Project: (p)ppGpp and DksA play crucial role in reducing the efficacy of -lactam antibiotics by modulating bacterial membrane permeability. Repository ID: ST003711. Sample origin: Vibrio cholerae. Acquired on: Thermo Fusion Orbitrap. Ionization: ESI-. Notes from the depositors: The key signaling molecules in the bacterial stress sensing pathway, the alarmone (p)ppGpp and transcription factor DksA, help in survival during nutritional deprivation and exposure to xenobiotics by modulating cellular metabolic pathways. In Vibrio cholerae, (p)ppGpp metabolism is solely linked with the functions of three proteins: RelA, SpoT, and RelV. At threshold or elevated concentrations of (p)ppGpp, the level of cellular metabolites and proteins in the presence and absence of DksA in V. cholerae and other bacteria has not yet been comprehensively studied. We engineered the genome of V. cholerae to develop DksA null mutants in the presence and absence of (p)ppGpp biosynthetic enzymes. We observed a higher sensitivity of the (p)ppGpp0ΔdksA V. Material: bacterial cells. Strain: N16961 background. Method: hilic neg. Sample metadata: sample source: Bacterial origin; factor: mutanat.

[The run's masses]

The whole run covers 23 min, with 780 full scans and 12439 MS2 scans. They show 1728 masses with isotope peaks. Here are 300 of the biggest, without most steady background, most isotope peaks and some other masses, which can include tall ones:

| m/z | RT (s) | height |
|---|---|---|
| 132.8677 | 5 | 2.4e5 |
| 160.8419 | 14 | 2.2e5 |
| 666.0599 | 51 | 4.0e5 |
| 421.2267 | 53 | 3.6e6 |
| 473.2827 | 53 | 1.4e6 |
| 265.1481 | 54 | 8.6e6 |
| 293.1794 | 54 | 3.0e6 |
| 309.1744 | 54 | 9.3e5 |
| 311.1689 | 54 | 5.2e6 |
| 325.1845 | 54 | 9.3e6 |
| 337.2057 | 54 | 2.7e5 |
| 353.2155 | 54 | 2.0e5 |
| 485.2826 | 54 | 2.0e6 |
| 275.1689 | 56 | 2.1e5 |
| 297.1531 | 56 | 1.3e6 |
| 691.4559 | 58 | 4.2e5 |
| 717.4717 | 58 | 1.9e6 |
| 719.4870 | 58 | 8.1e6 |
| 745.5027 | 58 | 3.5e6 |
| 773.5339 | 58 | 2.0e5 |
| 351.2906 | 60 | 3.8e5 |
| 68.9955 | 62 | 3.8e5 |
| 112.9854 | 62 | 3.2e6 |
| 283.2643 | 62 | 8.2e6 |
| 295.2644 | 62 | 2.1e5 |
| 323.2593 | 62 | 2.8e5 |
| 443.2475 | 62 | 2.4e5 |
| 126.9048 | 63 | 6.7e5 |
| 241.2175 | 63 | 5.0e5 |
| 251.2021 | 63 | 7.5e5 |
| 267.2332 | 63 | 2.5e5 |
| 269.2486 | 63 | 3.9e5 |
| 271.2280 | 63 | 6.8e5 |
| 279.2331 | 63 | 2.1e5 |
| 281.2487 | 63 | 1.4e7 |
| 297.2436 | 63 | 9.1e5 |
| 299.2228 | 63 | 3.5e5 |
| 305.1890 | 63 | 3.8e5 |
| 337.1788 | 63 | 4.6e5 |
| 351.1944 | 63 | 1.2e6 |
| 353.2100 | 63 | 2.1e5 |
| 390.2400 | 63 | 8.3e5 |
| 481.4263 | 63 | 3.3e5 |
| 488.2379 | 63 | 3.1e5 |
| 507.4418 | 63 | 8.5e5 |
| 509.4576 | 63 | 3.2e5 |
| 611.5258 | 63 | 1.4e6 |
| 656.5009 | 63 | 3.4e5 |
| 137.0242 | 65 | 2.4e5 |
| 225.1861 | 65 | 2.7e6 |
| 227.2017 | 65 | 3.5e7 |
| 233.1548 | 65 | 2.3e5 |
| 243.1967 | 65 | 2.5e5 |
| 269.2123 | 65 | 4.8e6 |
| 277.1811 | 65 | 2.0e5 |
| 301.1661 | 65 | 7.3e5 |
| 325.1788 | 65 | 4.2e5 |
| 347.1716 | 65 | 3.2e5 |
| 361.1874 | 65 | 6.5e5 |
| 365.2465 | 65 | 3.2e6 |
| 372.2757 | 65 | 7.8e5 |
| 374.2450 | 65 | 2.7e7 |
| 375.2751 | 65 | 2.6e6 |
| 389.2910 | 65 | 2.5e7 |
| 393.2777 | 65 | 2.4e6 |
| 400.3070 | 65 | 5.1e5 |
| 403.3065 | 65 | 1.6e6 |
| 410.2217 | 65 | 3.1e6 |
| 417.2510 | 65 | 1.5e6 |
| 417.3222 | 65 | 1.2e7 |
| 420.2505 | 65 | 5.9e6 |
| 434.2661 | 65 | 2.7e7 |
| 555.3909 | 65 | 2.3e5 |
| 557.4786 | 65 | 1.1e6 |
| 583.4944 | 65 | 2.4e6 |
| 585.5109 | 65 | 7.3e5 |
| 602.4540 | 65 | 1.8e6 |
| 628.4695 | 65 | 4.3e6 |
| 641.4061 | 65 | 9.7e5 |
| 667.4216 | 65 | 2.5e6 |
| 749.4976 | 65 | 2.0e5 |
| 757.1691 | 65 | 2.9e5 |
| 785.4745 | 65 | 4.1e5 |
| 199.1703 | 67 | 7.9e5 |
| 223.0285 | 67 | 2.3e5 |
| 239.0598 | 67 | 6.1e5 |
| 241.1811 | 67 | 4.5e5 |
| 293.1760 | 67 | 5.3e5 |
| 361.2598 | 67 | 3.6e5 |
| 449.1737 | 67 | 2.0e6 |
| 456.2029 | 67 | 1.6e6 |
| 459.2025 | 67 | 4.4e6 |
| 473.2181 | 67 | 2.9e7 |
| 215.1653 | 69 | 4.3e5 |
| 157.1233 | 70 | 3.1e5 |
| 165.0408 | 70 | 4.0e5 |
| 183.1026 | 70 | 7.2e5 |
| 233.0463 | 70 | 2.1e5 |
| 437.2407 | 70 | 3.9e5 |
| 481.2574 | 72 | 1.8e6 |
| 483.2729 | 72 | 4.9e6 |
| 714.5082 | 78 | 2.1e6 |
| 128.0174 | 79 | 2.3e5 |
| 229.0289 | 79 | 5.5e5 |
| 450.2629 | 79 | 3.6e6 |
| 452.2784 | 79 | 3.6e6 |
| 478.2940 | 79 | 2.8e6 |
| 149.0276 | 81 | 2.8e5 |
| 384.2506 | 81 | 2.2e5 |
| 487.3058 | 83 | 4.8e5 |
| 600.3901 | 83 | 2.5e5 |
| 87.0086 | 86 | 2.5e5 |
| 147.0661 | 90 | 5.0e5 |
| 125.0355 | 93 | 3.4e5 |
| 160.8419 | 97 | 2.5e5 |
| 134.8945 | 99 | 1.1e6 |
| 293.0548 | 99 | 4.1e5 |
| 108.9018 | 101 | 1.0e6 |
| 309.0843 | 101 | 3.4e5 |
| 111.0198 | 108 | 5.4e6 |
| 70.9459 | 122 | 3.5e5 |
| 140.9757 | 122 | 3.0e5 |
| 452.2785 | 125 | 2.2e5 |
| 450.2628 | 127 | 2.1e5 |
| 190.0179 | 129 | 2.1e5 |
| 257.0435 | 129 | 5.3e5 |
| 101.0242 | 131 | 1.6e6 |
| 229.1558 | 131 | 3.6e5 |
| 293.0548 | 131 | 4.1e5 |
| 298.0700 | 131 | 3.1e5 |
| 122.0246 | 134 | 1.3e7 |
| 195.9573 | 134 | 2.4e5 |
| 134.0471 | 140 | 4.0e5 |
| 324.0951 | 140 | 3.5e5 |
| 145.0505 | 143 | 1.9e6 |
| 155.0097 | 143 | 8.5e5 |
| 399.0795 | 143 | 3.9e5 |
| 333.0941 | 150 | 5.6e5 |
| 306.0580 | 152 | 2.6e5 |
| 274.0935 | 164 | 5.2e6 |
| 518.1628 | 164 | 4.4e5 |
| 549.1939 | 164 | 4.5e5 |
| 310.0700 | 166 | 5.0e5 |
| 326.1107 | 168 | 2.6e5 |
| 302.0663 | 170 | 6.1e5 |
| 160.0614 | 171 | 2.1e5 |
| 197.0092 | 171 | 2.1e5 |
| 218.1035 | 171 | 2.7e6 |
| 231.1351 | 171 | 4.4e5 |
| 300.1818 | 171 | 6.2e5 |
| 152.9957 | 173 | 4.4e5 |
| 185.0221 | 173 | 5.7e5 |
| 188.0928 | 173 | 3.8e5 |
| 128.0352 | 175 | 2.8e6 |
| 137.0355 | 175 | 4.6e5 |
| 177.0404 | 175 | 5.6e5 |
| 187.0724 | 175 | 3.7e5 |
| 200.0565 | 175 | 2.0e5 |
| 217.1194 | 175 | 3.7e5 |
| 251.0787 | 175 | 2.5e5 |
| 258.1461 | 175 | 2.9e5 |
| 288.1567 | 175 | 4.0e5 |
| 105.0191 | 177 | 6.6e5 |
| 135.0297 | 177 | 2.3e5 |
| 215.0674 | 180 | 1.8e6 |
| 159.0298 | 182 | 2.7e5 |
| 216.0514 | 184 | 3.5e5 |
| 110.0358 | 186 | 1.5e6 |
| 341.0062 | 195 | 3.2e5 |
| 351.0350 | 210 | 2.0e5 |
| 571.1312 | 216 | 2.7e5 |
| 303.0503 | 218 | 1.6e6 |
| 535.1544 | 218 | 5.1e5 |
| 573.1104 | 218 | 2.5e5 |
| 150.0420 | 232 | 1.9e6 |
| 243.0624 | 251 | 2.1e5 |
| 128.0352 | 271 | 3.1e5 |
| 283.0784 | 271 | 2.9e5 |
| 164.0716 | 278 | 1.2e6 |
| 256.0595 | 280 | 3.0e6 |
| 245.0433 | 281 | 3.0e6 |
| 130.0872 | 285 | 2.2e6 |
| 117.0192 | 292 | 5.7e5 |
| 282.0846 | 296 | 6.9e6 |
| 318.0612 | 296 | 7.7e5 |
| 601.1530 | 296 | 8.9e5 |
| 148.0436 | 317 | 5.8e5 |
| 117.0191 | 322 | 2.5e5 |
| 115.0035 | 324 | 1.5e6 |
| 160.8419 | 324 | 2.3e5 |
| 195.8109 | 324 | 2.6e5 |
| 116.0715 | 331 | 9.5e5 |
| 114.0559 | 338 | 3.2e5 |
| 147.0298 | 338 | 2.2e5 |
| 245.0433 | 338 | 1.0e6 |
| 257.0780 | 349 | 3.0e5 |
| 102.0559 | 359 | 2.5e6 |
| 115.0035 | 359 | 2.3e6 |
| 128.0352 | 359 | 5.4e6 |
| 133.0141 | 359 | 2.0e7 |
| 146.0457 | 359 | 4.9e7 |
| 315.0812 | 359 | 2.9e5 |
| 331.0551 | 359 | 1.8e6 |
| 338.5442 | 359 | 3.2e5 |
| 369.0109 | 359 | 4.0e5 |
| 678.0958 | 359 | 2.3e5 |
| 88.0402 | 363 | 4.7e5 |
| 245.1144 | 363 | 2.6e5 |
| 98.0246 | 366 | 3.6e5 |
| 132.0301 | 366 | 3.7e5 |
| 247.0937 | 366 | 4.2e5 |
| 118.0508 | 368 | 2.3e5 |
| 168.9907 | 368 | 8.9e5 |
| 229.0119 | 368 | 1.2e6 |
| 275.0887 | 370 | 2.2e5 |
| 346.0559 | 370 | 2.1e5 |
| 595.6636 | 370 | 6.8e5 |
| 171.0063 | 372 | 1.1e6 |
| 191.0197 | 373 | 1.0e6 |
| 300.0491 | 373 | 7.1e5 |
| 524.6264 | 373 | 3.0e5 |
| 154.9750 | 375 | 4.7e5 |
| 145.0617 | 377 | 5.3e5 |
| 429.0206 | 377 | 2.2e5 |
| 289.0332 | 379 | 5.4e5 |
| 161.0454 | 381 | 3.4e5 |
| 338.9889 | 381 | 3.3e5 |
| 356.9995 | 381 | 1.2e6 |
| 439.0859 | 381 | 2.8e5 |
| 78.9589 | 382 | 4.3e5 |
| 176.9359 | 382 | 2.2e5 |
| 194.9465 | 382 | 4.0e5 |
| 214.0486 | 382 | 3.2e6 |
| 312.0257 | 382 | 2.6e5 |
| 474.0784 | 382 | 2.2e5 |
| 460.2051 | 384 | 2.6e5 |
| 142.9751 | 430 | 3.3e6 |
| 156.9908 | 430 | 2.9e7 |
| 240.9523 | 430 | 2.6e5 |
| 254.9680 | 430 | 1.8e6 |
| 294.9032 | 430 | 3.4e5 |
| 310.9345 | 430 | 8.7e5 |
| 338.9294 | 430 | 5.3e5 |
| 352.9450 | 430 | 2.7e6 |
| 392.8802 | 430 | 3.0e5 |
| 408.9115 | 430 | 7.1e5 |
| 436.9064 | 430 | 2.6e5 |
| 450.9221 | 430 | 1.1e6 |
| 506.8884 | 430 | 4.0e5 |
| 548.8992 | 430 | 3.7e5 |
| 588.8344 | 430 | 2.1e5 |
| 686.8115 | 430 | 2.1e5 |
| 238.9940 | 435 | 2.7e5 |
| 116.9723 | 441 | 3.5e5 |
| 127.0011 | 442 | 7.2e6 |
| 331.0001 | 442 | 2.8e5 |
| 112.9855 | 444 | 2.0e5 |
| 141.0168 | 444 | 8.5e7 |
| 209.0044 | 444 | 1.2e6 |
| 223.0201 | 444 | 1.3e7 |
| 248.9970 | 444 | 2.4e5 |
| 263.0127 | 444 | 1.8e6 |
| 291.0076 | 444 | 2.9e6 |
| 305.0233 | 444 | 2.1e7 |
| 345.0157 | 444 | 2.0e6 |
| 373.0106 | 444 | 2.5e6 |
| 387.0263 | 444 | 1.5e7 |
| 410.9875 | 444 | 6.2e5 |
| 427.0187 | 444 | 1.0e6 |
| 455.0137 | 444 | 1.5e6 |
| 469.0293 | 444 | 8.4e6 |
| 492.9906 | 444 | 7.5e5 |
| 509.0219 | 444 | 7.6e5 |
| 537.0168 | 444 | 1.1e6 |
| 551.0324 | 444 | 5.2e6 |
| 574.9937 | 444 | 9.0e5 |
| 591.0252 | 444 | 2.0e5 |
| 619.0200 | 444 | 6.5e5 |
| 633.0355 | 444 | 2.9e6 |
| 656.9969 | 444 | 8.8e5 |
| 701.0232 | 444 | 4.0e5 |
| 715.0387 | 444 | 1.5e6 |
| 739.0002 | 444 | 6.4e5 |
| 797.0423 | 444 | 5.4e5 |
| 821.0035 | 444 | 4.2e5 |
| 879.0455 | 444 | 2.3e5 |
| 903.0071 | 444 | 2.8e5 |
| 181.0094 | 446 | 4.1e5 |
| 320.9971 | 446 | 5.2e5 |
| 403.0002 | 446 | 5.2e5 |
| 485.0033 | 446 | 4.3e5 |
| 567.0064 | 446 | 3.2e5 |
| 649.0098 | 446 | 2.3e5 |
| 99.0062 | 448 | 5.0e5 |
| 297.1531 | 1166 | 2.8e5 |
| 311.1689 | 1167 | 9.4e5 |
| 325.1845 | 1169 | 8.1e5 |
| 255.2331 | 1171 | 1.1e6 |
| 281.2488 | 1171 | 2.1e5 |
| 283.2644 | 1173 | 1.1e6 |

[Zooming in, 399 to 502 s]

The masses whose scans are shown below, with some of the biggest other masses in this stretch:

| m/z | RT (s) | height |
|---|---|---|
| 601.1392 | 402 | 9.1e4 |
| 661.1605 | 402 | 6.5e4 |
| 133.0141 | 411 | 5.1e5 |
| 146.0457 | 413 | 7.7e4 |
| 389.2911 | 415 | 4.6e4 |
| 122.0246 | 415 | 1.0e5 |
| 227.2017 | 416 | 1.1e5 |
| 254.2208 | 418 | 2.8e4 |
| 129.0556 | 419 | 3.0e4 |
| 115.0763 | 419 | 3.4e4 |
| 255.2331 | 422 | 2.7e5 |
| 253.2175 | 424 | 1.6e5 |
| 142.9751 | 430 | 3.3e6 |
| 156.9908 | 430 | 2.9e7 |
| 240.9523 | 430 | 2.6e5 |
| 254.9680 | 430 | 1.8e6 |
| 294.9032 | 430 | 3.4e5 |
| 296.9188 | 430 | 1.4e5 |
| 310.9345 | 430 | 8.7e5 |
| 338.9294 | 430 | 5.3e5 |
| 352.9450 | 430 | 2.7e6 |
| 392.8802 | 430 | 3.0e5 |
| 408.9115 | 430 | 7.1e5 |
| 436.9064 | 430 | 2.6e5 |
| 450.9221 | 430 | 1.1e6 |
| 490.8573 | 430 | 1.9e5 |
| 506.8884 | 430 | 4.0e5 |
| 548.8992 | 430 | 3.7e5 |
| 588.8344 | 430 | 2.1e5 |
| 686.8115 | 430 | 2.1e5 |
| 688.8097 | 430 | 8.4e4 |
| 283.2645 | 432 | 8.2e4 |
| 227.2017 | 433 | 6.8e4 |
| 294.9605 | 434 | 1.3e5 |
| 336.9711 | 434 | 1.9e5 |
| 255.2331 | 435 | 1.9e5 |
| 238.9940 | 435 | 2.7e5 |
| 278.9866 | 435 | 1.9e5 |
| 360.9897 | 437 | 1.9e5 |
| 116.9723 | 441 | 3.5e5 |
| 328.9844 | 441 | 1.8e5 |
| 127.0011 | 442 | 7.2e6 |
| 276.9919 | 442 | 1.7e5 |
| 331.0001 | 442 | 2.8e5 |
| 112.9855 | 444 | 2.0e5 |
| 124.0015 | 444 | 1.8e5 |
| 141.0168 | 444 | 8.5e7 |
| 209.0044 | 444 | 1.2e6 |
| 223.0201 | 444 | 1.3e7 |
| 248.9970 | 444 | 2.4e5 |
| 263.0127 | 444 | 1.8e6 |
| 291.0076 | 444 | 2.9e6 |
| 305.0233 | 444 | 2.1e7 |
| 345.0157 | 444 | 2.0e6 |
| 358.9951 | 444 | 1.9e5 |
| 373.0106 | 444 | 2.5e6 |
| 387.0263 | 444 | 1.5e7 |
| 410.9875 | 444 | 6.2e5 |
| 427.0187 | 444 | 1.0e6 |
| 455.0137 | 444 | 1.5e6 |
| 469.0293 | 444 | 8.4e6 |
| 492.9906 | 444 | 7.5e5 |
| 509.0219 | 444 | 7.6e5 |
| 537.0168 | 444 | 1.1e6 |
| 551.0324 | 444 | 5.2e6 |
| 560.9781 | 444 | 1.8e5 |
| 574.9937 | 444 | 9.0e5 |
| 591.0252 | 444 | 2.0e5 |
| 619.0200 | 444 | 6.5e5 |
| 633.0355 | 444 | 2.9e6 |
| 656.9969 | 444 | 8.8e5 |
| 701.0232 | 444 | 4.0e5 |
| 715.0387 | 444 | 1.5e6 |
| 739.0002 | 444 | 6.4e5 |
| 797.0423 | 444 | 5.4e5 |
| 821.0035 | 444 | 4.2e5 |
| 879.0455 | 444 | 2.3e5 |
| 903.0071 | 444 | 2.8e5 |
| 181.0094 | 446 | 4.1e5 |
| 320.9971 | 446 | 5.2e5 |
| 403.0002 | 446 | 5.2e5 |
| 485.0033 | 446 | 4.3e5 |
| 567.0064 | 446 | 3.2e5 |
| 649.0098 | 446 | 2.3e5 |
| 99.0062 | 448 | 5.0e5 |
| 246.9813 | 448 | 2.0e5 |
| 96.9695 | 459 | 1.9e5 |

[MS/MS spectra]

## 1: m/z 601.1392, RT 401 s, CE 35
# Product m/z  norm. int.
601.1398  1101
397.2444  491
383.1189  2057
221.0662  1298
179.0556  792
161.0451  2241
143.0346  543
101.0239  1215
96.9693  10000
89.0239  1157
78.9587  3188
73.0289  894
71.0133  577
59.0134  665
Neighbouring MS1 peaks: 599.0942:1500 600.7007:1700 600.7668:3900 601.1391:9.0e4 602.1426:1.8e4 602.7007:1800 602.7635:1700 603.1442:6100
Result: Candidate ion formulas, none certain: C18H34O20P- 0.84; C19H30N4O16P- 0.09. If right, neutral C18H35O20P, [M-H]-. If C18H34O20P-: fragments: 383.1189 C14H23O12-, 221.0662 C8H13O7-, 179.0556 C6H11O6-, 161.0451 C6H9O5-, 143.0346 C6H7O4-, 101.0239 C4H5O3-, 96.9693 H2O4P-, 89.0239 C3H5O3-, 78.9587 O3P-, 73.0289 C3H5O2-, 71.0133 C3H3O2-, 59.0134 C2H3O2-.

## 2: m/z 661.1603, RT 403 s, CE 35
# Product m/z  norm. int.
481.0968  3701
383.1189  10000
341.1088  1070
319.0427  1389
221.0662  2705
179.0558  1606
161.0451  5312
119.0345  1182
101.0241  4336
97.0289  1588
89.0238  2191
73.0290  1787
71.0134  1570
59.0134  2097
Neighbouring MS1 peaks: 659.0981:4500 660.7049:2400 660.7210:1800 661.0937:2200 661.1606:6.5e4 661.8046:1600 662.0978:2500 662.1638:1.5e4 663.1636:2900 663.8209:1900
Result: Candidate ion formulas, none certain: C31H35O12P2- 0.43.

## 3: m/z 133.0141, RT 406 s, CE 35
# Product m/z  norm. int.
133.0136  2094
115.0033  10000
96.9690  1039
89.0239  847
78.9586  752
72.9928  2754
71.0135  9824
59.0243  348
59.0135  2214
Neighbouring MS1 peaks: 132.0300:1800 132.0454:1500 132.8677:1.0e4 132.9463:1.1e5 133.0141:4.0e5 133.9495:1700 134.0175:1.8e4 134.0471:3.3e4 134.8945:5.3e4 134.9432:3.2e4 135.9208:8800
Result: Level 2: Malic acid | C4H6O5 | [M-H]- | O=C(O)CC(O)C(=O)O.
Peak formulas, by exact mass:
133.0136 C4H5O5- (precursor)
115.0033 C4H3O4-
89.0239 C3H5O3-
72.9928 C2HO3-
71.0135 C3H3O2-
59.0135 C2H3O2- acetate or sugar cross-ring ion

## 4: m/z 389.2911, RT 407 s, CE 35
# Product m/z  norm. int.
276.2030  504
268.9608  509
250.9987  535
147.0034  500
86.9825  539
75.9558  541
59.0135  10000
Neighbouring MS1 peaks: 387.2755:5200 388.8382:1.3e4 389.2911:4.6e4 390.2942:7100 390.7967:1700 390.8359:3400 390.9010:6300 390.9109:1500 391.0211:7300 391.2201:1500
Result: Composition C21H41O6-; not identified further. Estimated probability 0.91.
Peak formulas, by exact mass:
59.0135 C2H3O2-

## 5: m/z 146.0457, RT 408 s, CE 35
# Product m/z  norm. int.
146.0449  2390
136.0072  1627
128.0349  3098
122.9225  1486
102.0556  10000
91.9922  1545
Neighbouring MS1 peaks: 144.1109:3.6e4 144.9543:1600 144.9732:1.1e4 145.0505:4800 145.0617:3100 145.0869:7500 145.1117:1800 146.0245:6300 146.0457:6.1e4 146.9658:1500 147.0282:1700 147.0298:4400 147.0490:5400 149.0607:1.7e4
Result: Composition C5H8NO4-; not identified further. Estimated probability 0.99.
Peak formulas, by exact mass:
146.0449 C5H8NO4- (precursor)
128.0349 C5H6NO3-
102.0556 C4H8NO2-

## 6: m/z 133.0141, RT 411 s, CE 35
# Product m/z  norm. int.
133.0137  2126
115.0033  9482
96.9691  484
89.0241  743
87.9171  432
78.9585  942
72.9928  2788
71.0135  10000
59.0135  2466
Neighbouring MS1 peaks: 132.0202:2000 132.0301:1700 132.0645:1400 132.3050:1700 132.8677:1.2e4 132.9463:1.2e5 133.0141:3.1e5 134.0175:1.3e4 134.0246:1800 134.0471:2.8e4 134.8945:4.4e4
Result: [M-H]- of Malic acid (C4H6O5); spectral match. O=C(O)CC(O)C(=O)O.
Peak formulas, by exact mass:
133.0137 C4H5O5- (precursor)
115.0033 C4H3O4-
89.0241 C3H5O3-
72.9928 C2HO3-
71.0135 C3H3O2-
59.0135 C2H3O2- acetate or sugar cross-ring ion

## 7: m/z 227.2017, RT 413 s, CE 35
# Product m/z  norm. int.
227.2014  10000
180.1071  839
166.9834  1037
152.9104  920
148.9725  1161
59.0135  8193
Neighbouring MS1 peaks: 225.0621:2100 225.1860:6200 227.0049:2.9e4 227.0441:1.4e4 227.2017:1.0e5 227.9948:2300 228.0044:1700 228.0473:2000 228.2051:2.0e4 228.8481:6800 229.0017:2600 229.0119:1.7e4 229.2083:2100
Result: Likely formula C14H28O2 ([M-H]-, ion C14H27O2-). Estimated probability 0.93.
Structure candidates for C14H28O2 [M-H]-, most likely first:
Dodecyl acetate, CCCCCCCCCCCCOC(C)=O: 0.11
Myristic acid, CCCCCCCCCCCCCC(=O)O: 0.10
none of these: 0.79
Peak formulas, by exact mass:
227.2014 C14H27O2- (precursor)
59.0135 C2H3O2-

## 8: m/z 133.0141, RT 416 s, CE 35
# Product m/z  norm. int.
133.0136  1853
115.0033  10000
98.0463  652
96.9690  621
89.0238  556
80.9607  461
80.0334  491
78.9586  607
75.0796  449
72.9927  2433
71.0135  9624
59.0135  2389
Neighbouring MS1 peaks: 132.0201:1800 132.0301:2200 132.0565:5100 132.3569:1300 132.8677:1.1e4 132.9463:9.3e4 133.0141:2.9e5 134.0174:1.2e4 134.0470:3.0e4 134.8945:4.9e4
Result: Putatively Malic acid (C4H6O5, [M-H]-): O=C(O)CC(O)C(=O)O Stereochemistry is not determined.
Peak formulas, by exact mass:
133.0136 C4H5O5- (precursor)
115.0033 C4H3O4-
89.0238 C3H5O3-
72.9927 C2HO3-
71.0135 C3H3O2-
59.0135 C2H3O2- acetate or sugar cross-ring ion

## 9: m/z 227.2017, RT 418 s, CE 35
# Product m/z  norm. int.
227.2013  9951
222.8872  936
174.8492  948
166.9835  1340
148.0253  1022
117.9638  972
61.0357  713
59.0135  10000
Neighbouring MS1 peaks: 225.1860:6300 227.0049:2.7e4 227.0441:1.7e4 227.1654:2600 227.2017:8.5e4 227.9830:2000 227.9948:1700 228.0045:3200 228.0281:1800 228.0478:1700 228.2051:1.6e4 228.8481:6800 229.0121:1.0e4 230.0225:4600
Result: Likely formula C14H28O2 ([M-H]-, ion C14H27O2-). Estimated probability 0.95. Likely class: Fatty Acyls.
Structure candidates for C14H28O2 [M-H]-, most likely first:
Myristic acid, CCCCCCCCCCCCCC(=O)O: 0.29
Dodecyl acetate, CCCCCCCCCCCCOC(C)=O: 0.12
none of these: 0.59
Peak formulas, by exact mass:
227.2013 C14H27O2- (precursor)
59.0135 C2H3O2-

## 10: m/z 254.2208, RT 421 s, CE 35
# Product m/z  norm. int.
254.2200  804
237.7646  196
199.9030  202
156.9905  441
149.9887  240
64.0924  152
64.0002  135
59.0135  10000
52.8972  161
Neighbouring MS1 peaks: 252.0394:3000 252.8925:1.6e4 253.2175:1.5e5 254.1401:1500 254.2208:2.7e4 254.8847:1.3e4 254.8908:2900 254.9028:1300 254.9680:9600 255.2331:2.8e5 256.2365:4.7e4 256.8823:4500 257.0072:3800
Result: Composition C16H29O2-; not identified further. What was isolated is the M+1 isotope of that ion. Estimated probability 0.91. The spectrum may be mixed.

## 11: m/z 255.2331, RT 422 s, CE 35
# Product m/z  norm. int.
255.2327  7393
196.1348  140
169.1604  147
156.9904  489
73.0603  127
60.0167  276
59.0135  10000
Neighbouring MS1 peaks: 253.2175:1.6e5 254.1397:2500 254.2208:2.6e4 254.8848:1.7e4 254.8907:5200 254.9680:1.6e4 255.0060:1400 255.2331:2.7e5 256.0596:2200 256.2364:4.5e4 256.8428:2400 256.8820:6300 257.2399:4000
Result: Likely formula C16H32O2 ([M-H]-, ion C16H31O2-). Estimated probability 0.94.
Peak formulas, by exact mass:
255.2327 C16H31O2- (precursor)
59.0135 C2H3O2-

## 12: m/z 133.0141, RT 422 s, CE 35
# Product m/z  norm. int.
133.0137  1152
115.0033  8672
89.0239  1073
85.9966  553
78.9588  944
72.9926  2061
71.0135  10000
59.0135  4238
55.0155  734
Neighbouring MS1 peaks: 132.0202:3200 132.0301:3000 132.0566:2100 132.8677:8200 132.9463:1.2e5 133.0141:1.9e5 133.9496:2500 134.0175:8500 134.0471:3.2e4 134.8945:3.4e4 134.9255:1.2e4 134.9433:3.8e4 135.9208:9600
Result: Malic acid, C4H6O5, [M-H]-, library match (level 2). SMILES O=C(O)CC(O)C(=O)O.
Peak formulas, by exact mass:
133.0137 C4H5O5- (precursor)
115.0033 C4H3O4-
89.0239 C3H5O3-
72.9926 C2HO3-
71.0135 C3H3O2-
59.0135 C2H3O2- acetate or sugar cross-ring ion

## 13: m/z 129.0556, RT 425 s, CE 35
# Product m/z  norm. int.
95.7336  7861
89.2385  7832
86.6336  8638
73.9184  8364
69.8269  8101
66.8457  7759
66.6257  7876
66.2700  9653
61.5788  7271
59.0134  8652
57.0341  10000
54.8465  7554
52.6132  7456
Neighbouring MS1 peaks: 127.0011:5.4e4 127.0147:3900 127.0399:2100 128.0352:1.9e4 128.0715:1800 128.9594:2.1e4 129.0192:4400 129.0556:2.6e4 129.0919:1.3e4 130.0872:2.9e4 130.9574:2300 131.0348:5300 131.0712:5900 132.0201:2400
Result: Composition C6H9O3-; not identified further. Some main peaks are unassigned, so the spectrum may be mixed. The spectrum may be mixed.

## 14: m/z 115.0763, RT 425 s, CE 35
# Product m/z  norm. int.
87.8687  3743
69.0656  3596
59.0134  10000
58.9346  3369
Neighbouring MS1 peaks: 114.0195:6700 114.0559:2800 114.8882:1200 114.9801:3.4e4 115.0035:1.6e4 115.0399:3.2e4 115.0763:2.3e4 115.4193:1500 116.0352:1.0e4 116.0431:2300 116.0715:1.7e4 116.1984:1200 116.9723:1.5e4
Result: Composition C6H11O2-; not identified further. This scan alone may not settle the call. Some main peaks are unassigned, so the spectrum may be mixed. The spectrum may be mixed.

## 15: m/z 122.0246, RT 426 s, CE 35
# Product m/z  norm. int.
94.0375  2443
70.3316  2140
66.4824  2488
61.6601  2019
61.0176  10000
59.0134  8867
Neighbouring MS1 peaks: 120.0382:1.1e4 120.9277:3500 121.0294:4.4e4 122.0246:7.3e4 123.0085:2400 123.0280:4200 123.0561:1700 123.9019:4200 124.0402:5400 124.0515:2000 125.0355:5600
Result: Ion formula probably C6H4NO2-.

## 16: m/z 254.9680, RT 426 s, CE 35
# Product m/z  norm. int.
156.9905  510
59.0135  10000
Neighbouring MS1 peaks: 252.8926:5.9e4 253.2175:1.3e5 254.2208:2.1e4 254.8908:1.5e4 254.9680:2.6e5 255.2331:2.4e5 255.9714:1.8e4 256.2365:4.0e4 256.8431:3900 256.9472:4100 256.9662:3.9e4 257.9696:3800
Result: Reads as salt cluster ion (C6H9O6K2-). Estimated probability 0.97. The spectrum may be mixed.

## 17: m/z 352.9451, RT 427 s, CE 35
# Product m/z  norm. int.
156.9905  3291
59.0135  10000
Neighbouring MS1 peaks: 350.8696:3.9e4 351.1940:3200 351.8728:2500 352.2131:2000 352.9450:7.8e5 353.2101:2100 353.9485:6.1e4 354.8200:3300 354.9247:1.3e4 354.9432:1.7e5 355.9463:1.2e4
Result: Reads as salt cluster ion (C6H12O10PK2-). Estimated probability 0.96.

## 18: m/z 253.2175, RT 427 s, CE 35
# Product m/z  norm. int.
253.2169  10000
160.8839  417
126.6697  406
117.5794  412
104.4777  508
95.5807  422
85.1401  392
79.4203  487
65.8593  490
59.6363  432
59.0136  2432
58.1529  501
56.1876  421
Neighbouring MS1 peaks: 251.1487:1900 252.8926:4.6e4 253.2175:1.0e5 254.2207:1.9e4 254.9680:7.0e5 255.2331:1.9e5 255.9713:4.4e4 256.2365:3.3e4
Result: Composition C16H29O2-; not identified further. This scan alone may not settle the call.

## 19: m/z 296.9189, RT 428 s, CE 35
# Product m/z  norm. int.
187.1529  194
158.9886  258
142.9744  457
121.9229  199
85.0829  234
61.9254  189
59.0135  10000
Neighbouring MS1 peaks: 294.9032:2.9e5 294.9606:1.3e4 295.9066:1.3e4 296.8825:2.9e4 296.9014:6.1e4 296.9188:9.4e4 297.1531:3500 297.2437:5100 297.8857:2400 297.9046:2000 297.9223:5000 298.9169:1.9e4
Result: Reads as salt cluster ion (C3H8O9PK2-). This scan alone may not settle the call. Estimated probability 0.93. The spectrum may be mixed.

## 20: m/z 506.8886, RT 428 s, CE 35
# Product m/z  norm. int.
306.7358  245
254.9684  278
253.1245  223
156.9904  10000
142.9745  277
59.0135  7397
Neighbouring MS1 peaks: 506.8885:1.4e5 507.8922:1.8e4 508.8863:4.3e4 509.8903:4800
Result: Reads as salt cluster ion (C4H6O13F6P2Na3-). Estimated probability 0.60.

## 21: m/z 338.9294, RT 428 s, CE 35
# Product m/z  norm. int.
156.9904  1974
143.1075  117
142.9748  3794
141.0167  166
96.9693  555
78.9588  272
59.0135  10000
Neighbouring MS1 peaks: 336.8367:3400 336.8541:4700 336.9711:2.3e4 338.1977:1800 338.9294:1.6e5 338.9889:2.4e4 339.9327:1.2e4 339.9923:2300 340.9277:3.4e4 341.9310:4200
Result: Reads as salt cluster ion (C5H10O10PK2-). Estimated probability 0.94.

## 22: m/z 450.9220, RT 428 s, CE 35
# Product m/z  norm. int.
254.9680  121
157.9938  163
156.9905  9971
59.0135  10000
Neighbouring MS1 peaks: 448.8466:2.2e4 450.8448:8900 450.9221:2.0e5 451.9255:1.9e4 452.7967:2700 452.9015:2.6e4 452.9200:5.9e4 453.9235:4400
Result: Reads as inorganic or metal-containing ion. This scan alone may not settle the call. Estimated probability 0.78.

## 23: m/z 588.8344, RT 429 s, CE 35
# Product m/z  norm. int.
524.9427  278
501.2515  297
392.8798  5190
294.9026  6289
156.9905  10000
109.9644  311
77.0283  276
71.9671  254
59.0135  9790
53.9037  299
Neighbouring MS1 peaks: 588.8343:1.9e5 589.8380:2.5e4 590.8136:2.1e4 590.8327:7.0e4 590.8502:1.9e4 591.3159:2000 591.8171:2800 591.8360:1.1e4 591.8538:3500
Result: Reads as salt cluster ion (C8H7O14ClF3Na4K2-). Estimated probability 0.64.

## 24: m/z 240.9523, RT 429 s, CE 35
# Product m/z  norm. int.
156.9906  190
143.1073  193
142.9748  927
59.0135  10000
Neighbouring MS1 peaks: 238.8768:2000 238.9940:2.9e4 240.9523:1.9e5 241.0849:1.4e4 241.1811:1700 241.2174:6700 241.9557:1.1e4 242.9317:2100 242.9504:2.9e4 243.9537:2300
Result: Reads as salt cluster ion (C5H7O6K2-). Estimated probability 0.97.

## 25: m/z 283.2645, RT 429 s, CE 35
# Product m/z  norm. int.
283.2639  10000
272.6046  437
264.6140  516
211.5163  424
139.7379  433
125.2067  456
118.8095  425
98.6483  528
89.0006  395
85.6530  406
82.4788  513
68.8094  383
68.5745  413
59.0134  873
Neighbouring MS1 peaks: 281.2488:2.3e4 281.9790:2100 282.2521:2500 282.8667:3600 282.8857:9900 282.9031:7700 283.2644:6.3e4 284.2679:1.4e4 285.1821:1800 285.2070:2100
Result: Composition C18H35O2-; not identified further. This scan alone may not settle the call.

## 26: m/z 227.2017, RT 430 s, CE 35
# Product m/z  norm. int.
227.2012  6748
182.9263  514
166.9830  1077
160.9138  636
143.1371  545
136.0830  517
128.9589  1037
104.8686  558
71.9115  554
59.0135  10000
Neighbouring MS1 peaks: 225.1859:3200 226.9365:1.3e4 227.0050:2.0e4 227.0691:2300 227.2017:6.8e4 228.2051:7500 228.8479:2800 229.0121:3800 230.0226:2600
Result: Likely formula C14H28O2 ([M-H]-, ion C14H27O2-). This scan alone may not settle the call. Estimated probability 0.77.
Structure candidates for C14H28O2 [M-H]-, most likely first:
Dodecyl acetate, CCCCCCCCCCCCOC(C)=O: 0.22
dodecan-6-yl acetate, CCCCCCC(CCCCC)OC(C)=O: 0.05
10-methylundecyl acetate, CC(=O)OCCCCCCCCCC(C)C: 0.03
none of these: 0.70
Peak formulas, by exact mass:
227.2012 C14H27O2- (precursor)
59.0135 C2H3O2-

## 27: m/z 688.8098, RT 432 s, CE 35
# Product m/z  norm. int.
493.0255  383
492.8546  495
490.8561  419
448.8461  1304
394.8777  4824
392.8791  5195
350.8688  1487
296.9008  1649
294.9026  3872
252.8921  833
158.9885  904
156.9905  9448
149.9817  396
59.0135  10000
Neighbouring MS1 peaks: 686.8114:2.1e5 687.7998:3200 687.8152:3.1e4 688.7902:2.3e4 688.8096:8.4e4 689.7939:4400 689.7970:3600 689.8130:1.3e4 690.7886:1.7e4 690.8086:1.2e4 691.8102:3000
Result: Reads as inorganic or metal-containing ion. Estimated probability 0.80.

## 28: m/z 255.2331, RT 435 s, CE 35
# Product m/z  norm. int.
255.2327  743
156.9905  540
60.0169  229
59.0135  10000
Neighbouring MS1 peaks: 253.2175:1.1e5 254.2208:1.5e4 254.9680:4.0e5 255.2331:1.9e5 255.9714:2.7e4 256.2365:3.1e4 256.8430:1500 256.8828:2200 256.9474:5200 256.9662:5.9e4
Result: Likely formula C16H32O2 ([M-H]-, ion C16H31O2-). Estimated probability 0.94.
Peak formulas, by exact mass:
255.2327 C16H31O2- (precursor)
59.0135 C2H3O2-

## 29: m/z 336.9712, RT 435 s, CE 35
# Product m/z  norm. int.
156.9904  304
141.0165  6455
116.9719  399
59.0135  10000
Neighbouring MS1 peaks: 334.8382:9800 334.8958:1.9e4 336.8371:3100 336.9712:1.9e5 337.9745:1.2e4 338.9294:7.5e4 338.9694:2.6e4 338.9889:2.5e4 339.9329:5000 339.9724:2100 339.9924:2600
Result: Reads as salt cluster ion (C8H12O8NaK2-). Estimated probability 0.82.

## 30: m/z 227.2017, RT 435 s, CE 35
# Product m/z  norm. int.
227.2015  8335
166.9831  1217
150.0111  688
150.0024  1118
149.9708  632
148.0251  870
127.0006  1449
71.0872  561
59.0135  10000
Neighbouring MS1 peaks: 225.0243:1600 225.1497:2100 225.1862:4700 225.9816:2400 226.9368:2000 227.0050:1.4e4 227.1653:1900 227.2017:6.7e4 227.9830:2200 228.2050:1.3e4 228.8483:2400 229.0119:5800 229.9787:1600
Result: Likely formula C14H28O2 ([M-H]-, ion C14H27O2-). Estimated probability 0.94. Likely class: Fatty Acyls.
Structure candidates for C14H28O2 [M-H]-, most likely first:
Myristic acid, CCCCCCCCCCCCCC(=O)O: 0.29
Dodecyl acetate, CCCCCCCCCCCCOC(C)=O: 0.12
none of these: 0.59
Peak formulas, by exact mass:
227.2015 C14H27O2- (precursor)
71.0872 C5H11-
59.0135 C2H3O2-

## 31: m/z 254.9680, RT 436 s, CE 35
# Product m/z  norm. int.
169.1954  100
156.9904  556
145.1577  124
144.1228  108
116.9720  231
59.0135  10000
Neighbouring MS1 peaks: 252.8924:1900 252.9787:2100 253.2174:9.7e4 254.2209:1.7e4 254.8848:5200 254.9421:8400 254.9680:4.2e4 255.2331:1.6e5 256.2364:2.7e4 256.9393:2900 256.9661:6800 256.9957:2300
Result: Reads as salt cluster ion (C4H9O8PK-). Estimated probability 0.97. The spectrum may be mixed.

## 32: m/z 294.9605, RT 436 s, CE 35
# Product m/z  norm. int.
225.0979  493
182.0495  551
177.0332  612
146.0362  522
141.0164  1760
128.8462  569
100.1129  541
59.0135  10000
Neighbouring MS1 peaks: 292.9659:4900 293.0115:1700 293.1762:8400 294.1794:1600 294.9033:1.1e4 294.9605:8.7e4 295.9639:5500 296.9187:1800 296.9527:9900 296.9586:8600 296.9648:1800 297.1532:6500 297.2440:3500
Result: Reads as salt cluster ion (C4H10O9PNaK-). This scan alone may not settle the call. Estimated probability 0.95.

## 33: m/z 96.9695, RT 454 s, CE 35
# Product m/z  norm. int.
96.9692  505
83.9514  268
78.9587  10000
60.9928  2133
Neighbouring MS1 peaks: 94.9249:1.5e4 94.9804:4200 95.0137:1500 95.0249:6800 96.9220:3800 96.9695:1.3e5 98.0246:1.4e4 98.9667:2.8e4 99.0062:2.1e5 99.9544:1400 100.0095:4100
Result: Composition H2O4P-; not identified further. May be an in-source fragment. Estimated probability 0.97.
Peak formulas, by exact mass:
96.9692 H2O4P- (precursor)
78.9587 O3P-

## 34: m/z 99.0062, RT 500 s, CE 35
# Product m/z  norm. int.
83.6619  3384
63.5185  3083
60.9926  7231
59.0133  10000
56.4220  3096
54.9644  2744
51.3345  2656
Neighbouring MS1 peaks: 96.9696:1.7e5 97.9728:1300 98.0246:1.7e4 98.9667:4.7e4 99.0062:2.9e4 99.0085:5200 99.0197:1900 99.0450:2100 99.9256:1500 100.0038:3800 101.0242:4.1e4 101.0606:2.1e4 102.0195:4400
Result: Reads as salt cluster ion (C2H4O3Na-). This scan alone may not settle the call. Estimated probability 0.95. The spectrum may be mixed.

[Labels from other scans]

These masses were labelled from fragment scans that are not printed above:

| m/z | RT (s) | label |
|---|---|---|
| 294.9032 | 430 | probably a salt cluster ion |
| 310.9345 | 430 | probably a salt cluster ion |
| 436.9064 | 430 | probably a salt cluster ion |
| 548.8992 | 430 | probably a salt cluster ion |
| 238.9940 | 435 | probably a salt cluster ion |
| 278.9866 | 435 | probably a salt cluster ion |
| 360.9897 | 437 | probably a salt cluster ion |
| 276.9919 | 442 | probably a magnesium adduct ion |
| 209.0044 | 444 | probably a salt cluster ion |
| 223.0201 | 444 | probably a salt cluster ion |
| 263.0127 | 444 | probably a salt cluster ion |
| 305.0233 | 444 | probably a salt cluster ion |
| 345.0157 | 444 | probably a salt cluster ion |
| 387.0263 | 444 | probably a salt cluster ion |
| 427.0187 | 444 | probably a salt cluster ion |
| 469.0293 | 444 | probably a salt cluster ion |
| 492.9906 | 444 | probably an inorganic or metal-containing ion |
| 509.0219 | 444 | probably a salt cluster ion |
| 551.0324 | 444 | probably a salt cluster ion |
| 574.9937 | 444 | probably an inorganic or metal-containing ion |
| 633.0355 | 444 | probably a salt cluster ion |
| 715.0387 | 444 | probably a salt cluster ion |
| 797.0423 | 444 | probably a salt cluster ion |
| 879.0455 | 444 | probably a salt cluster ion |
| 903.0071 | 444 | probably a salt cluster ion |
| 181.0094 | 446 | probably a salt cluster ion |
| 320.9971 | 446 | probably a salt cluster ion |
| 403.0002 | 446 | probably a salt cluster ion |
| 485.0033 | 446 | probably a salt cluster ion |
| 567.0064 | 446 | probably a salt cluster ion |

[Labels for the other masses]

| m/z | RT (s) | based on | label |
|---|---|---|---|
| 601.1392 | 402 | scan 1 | unassigned |
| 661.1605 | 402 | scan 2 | unassigned |
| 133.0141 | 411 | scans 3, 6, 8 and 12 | putatively Malic acid, C4H6O5 [M-H]- |
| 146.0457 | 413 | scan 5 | C5H8NO4- |
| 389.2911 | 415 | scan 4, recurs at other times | C21H41O6- (perhaps background, or a peak's tail) |
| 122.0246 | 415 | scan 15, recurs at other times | tentatively C6H4NO2- (perhaps background, or a peak's tail) |
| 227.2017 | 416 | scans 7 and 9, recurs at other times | probably C14H28O2 [M-H]- (perhaps background, or a peak's tail) |
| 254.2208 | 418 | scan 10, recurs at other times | perhaps an isotope peak of C16H29O2- (perhaps background, or a peak's tail) |
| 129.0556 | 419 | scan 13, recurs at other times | probably C6H9O3- (the spectrum may be mixed) (perhaps background, or a peak's tail) |
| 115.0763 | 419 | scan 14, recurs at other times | probably C6H11O2- (the spectrum may be mixed) (perhaps background, or a peak's tail) |
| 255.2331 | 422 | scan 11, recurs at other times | probably C16H32O2 [M-H]- (perhaps background, or a peak's tail) |
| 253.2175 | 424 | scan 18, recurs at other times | probably C16H29O2- (perhaps background, or a peak's tail) |
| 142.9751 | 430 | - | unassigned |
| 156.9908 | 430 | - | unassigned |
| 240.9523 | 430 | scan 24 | probably a salt cluster ion |
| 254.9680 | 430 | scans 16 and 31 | probably a salt cluster ion |
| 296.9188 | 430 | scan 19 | probably a salt cluster ion |
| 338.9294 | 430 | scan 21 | probably a salt cluster ion |
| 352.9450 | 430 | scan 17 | probably a salt cluster ion |
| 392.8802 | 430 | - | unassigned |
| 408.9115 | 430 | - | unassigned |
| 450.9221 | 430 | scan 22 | probably an inorganic or metal-containing ion |
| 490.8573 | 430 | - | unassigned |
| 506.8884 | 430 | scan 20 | probably a salt cluster ion |
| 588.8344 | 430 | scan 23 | probably a salt cluster ion |
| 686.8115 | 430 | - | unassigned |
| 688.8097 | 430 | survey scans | probably an isotope peak of 686.8115 |
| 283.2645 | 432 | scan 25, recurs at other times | probably C18H35O2- (perhaps background, or a peak's tail) |
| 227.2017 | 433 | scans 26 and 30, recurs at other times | probably C14H28O2 [M-H]- (perhaps background, or a peak's tail) |
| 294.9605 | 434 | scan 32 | probably a salt cluster ion |
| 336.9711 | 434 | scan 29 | probably a salt cluster ion |
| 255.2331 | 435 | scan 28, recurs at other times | probably C16H32O2 [M-H]- (perhaps background, or a peak's tail) |
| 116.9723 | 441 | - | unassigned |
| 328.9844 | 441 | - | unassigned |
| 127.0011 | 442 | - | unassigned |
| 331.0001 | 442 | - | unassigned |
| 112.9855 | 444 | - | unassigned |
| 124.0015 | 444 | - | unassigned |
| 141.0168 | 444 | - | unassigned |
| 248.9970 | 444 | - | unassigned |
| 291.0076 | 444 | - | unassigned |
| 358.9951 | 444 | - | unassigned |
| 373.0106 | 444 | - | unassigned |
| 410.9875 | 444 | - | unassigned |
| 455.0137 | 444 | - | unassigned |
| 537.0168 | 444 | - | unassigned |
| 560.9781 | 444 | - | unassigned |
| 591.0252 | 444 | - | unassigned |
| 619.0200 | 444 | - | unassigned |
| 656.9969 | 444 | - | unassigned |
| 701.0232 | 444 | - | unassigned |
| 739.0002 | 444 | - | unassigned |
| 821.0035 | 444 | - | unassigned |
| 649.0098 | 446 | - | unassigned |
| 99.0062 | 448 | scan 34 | probably a salt cluster ion |
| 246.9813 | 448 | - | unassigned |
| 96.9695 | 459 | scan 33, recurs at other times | probably H2O4P- (perhaps background, or a peak's tail) |